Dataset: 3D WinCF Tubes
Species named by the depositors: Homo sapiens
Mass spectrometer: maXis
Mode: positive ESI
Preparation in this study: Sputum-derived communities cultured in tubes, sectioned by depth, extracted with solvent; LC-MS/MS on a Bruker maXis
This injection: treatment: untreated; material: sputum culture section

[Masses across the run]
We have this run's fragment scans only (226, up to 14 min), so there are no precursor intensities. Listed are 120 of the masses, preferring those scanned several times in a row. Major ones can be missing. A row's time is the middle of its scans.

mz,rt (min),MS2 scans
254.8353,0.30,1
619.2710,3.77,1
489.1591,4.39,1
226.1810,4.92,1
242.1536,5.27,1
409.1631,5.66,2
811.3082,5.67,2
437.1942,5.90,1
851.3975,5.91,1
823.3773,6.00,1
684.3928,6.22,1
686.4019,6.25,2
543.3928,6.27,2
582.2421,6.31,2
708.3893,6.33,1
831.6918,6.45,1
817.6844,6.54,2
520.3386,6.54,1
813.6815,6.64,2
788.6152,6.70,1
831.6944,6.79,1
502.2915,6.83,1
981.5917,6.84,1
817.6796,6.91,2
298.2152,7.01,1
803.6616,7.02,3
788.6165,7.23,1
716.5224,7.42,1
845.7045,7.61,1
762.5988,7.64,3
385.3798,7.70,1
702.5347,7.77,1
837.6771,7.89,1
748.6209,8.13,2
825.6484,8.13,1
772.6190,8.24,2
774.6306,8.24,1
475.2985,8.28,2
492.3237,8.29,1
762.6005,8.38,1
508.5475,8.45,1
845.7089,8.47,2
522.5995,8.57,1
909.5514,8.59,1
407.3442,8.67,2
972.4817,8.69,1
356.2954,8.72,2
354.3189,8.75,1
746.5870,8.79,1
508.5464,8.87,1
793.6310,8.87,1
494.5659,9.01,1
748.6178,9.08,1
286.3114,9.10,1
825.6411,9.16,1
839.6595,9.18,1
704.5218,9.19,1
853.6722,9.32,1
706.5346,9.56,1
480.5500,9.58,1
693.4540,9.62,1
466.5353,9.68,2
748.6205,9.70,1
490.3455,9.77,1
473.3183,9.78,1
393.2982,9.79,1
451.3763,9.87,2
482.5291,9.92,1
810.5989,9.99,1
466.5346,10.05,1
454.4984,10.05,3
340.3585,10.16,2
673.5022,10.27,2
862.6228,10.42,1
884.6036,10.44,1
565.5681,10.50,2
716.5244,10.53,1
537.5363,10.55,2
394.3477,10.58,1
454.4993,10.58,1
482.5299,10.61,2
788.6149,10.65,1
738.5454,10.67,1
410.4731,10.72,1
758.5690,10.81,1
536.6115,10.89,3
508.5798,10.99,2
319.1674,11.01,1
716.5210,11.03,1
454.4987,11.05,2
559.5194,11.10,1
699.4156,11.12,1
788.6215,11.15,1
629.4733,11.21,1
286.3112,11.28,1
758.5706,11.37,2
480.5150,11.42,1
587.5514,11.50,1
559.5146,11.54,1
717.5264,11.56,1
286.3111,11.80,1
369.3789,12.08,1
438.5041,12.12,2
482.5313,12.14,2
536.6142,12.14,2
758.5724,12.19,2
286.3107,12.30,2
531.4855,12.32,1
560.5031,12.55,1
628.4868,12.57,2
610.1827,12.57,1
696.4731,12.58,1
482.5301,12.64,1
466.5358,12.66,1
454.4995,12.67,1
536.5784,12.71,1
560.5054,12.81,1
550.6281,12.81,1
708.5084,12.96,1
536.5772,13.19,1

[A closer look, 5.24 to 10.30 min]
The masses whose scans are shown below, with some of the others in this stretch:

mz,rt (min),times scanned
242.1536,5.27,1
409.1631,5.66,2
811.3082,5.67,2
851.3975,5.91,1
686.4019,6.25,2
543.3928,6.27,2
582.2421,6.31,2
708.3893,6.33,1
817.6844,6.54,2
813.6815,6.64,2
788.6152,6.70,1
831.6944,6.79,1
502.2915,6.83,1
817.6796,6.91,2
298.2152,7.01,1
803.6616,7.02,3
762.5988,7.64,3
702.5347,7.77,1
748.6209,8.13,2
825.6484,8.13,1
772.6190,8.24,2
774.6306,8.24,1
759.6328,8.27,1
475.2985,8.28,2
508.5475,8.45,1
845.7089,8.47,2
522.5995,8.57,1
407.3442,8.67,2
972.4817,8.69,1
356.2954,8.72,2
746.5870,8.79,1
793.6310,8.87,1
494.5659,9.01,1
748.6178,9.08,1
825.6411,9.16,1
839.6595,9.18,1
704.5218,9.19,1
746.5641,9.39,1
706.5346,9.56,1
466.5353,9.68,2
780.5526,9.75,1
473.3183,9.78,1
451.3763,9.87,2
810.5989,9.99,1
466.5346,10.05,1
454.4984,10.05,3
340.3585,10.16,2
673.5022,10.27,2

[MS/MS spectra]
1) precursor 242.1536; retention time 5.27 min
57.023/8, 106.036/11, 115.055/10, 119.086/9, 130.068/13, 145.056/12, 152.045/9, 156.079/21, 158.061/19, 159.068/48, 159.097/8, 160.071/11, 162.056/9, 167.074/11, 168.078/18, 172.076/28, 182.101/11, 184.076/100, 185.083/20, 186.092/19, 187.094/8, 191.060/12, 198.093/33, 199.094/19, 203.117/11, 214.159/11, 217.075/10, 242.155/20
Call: Mass differences fit CO to 214.159, C4H8 to 186.092. Small ions: 119.086 C9H11+.

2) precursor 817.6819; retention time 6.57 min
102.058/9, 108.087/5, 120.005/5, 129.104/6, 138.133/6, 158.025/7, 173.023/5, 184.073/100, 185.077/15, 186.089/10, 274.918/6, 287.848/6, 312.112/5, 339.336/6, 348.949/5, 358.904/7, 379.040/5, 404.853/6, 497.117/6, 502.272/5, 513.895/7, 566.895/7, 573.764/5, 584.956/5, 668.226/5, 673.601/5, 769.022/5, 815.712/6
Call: A weak lead: PC O-38:2, C46H90NO7P, [M+NH4]+. This scan alone may not settle the call. Confidence 0.66.
Peak assignments:
184.073 C5H15NO4P+
186.089 C5H17NO4P+
339.336 C21H43N2O+

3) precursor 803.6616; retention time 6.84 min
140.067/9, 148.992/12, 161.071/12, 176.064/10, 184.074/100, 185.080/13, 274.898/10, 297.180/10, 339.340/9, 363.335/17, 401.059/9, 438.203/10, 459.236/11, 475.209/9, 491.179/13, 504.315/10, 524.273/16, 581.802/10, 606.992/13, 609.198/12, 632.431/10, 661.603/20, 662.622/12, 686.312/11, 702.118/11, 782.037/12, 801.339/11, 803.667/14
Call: Best ion formula, uncertain: C45H92N2O7P+.
Peak assignments:
185.080 C9H13O4+
662.622 C39H85NO4P+
803.667 C45H92N2O7P+ (precursor)

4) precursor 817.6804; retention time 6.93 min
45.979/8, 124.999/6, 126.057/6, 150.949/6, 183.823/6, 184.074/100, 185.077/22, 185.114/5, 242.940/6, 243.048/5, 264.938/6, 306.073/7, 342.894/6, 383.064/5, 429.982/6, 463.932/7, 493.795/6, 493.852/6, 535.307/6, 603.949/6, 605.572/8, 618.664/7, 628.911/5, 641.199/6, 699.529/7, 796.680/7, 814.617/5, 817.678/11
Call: Likely formula C46H90NO7P ([M+NH4]+, ion C46H94N2O7P+). Confidence 0.70.

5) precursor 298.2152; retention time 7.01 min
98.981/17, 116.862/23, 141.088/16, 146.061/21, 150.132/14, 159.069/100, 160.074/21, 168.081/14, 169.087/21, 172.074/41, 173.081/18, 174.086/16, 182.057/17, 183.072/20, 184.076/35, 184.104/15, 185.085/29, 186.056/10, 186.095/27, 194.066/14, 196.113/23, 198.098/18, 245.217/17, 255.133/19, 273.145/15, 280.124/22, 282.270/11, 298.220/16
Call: Ranked ion formulas (unconfirmed): C20H28NO+, score 0.66. Top candidate: [M+H]+ of C20H27NO. If C20H28NO+: fragments: 196.113 C14H14N+, 184.076 C12H10NO+, 172.074 C11H10NO+, 168.081 C12H10N+, 146.061 C9H8NO+.

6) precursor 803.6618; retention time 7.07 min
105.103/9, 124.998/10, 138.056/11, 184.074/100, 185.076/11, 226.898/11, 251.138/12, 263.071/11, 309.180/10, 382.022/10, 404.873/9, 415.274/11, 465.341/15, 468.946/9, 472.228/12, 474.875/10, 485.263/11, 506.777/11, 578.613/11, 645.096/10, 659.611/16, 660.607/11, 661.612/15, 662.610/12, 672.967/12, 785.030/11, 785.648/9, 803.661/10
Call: Best ion formula, uncertain: C45H92N2O7P+. Confidence 0.54.
Peak assignments:
105.103 C4H13N2O+
124.998 C4HN2O3+
138.056 C7H8NO2+
465.341 C23H50N2O5P+
785.648 C45H90N2O6P+ loss of H2O
803.661 C45H92N2O7P+ (precursor)

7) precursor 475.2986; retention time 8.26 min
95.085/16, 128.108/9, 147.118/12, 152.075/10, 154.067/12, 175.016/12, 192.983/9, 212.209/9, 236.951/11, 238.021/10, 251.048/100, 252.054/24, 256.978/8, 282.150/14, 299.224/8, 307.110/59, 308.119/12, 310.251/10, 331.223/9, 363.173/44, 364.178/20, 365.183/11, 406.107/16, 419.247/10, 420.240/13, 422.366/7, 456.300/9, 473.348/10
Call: Best ion formula, uncertain: C28H44O4P+. This scan alone may not settle the call. Confidence 0.82.
Peak assignments:
95.085 C7H11+
147.118 C11H15+
307.110 C16H20O4P+
363.173 C20H28O4P+
365.183 C20H30O4P+
Candidates for C28H43O4P [M+H]+, with the chance of each:
CC(C)(C)CC(C)(C)c1ccc(OP(=O)(O)Oc2ccc(C(C)(C)CC(C)(C)C)cc2)cc1 19%
bis(4-tert-butylphenyl) 2-ethylhexyl phosphate, CCCCC(CC)COP(=O)(Oc1ccc(C(C)(C)C)cc1)Oc1ccc(C(C)(C)C)cc1 14%
bis(2,4-ditert-butylphenyl) hydrogen phosphate, CC(C)(C)c1ccc(OP(=O)(O)Oc2ccc(C(C)(C)C)cc2C(C)(C)C)c(C(C)(C)C)c1 3%
something else 64%

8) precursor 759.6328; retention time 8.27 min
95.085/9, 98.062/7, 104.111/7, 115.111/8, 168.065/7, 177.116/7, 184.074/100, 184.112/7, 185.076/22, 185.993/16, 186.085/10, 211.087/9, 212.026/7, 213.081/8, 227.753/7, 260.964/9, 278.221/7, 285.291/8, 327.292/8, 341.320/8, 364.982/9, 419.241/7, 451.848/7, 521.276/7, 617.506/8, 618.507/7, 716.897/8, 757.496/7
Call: sphingomyelin; SM 38:1;O2; C43H87N2O6P; [M+H]+.
Peak assignments:
95.085 C7H11+
115.111 C7H15O+
168.065 C8H10NO3+
184.112 C13H14N+
185.993 C6H5NO4P+
285.291 C17H37N2O+
341.320 C25H41+

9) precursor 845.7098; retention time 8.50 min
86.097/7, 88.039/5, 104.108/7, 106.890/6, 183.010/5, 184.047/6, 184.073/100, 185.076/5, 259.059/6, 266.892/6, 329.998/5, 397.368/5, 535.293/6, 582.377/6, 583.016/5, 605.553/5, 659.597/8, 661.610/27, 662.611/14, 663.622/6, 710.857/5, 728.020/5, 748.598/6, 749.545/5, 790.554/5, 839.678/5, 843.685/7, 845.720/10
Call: Probably PC O-40:2, C48H94NO7P, as [M+NH4]+. Confidence 0.74.
Peak assignments:
86.097 C5H12N+
88.039 C3H6NO2+
104.108 C5H14NO+
184.073 C5H15NO4P+
605.553 C39H73O4+

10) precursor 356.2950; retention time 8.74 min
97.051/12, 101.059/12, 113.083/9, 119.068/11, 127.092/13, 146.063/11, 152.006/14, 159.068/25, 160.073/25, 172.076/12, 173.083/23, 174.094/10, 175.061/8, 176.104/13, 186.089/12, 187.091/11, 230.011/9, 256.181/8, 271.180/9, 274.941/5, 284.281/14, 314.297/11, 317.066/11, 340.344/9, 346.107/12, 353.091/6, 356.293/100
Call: Best ion formula, uncertain: C24H38NO+. This scan alone may not settle the call.

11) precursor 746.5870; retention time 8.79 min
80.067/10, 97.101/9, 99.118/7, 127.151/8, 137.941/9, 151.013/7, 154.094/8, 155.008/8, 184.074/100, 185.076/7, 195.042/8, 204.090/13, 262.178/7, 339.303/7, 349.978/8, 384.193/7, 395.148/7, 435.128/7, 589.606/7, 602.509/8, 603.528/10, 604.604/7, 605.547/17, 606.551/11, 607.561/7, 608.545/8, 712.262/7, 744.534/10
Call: Small ions: 99.118 C7H15+, 97.101 C7H13+.

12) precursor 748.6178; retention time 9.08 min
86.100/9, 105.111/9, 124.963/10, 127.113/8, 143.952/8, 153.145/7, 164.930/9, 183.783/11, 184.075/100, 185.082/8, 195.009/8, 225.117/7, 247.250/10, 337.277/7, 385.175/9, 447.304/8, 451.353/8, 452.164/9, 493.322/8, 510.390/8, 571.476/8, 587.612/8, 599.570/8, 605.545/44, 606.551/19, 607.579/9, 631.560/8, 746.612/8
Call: Level 3: PC O-34:0 | C42H86NO7P | [M+H]+.
Peak assignments:
124.963 CH2O5P+
127.113 C8H15O+
184.075 C12H10NO+
451.353 C24H52O5P+
510.390 C26H57NO6P+
587.612 C41H79O+

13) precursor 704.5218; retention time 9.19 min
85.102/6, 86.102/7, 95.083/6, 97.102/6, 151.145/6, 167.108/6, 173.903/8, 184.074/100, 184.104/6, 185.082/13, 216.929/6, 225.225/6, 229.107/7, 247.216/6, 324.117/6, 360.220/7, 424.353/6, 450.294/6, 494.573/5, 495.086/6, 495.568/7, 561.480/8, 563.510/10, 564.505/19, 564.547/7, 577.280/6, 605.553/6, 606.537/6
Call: Ion formula C38H75NO8P+; adduct and structure open. Confidence 0.96. Class: Glycerophospholipids.
Peak assignments:
85.102 C6H13+
97.102 C7H13+
185.082 C9H13O4+
229.107 C11H17O5+
324.117 C12H23NO7P+
424.353 C22H51NO4P+
450.294 C22H45NO6P+
563.510 C33H72O4P+
564.505 C32H71NO4P+

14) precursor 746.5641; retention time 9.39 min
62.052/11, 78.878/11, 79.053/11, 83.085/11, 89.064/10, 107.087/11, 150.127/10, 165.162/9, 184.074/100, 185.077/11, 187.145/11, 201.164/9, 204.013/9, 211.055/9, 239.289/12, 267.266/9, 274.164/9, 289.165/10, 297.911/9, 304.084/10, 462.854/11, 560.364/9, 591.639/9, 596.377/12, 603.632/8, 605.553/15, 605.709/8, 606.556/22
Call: Best ion formula, uncertain: C41H81NO8P+. Confidence 0.57.
Peak assignments:
79.053 C6H7+
83.085 C6H11+
150.127 C10H16N+
165.162 C12H21+
201.164 C15H21+
267.266 C18H35O+
274.164 C13H24NO5+
560.364 C29H55NO7P+
605.553 C39H73O4+
606.556 C35H77NO4P+

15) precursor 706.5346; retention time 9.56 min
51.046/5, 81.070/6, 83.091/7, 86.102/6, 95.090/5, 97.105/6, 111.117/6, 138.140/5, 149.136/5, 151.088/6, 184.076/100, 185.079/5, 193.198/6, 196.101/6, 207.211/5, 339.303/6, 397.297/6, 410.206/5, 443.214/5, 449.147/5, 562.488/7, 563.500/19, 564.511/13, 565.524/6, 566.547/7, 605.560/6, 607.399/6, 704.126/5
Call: A weak lead: PC 30:0, C38H76NO8P, [M+H]+. Confidence 0.58.
Peak assignments:
81.070 C6H9+
111.117 C8H15+
184.076 C12H10NO+
207.211 C15H27+
339.303 C25H39+
563.500 C36H67O4+
564.511 C32H71NO4P+
566.547 C36H72NO3+

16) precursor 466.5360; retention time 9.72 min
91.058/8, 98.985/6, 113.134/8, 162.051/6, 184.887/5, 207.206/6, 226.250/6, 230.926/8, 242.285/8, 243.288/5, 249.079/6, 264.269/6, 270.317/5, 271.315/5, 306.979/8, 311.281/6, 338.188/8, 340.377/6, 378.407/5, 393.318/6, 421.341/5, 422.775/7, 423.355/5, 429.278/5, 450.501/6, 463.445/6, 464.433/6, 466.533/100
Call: Best ion formula, uncertain: C32H68N+. This scan alone may not settle the call.

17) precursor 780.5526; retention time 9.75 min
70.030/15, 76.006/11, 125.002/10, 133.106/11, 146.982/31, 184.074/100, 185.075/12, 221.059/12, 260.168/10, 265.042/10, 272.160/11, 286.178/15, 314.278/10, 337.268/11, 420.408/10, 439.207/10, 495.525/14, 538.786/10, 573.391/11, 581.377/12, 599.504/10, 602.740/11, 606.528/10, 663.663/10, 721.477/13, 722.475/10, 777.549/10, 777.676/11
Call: Probably PC 36:5, C44H78NO8P, as [M+H]+. Confidence 0.74.
Peak assignments:
221.059 C15H9O2+
272.160 C10H27NO5P+
573.391 C31H58O7P+
721.477 C41H70O8P+ loss of C3H9N
722.475 C40H69NO8P+ loss of C4H10

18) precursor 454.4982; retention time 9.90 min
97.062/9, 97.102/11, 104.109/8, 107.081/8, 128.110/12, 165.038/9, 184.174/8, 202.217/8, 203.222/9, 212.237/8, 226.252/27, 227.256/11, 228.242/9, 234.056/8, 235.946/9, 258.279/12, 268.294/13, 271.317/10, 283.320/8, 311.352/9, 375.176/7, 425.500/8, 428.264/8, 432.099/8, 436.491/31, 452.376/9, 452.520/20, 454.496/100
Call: Best ion formula, uncertain: C30H64NO+.

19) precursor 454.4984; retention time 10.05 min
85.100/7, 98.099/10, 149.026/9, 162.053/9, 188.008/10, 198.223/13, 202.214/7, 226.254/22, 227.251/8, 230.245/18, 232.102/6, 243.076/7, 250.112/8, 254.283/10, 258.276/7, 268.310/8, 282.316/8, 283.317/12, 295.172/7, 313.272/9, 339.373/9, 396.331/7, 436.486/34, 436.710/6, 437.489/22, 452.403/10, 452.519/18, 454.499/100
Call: Best ion formula, uncertain: C30H64NO+.

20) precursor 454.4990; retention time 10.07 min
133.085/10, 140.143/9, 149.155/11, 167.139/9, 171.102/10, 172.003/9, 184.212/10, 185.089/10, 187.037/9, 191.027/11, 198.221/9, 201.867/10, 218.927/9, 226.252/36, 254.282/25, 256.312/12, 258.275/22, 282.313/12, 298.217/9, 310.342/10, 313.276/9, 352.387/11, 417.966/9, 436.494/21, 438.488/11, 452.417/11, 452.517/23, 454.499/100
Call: Best ion formula, uncertain: C30H64NO+. This scan alone may not settle the call.

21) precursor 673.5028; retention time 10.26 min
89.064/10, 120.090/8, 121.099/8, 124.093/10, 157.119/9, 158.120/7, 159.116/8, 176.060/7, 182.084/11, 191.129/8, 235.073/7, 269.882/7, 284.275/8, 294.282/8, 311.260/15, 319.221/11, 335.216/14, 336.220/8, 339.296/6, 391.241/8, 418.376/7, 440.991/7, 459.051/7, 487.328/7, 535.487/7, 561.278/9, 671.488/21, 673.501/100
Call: Best ion formula, uncertain: C39H70NaO7+. This ion alone may not settle the call.

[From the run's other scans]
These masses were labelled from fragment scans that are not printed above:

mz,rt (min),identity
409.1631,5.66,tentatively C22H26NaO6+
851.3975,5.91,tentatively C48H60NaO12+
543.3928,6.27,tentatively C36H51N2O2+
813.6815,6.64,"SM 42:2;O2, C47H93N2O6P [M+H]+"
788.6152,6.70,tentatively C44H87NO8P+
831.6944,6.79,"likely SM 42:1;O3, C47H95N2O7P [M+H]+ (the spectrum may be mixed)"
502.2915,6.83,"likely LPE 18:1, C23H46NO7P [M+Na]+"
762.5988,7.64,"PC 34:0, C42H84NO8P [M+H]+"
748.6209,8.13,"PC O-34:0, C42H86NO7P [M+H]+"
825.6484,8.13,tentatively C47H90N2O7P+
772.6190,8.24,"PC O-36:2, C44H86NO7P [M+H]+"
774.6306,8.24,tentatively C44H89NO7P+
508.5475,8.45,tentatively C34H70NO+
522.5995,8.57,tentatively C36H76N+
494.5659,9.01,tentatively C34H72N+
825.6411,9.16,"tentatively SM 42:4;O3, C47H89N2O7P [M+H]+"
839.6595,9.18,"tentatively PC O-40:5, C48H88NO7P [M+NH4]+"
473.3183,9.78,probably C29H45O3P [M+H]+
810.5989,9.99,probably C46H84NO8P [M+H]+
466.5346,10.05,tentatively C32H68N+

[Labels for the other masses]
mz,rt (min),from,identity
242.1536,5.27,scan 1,unknown
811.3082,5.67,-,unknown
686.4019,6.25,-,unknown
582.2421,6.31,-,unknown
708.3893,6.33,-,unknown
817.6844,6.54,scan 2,"tentatively PC O-38:2, C46H90NO7P [M+NH4]+"
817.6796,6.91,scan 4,probably C46H90NO7P [M+NH4]+
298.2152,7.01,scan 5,unknown
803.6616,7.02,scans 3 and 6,tentatively C45H92N2O7P+
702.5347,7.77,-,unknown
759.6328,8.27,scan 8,"SM 38:1;O2, C43H87N2O6P [M+H]+"
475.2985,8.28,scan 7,tentatively C28H44O4P+
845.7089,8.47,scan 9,"likely PC O-40:2, C48H94NO7P [M+NH4]+"
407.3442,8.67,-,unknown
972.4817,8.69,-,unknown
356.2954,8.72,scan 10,tentatively C24H38NO+
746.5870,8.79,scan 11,unknown
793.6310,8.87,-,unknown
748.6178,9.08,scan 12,"PC O-34:0, C42H86NO7P [M+H]+"
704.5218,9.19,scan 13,C38H75NO8P+
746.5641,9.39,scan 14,tentatively C41H81NO8P+
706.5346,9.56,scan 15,"tentatively PC 30:0, C38H76NO8P [M+H]+"
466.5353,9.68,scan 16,tentatively C32H68N+
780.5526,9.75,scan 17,"likely PC 36:5, C44H78NO8P [M+H]+"
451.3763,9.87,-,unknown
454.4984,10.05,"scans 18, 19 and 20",tentatively C30H64NO+
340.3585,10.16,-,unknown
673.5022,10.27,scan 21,tentatively C39H70NaO7+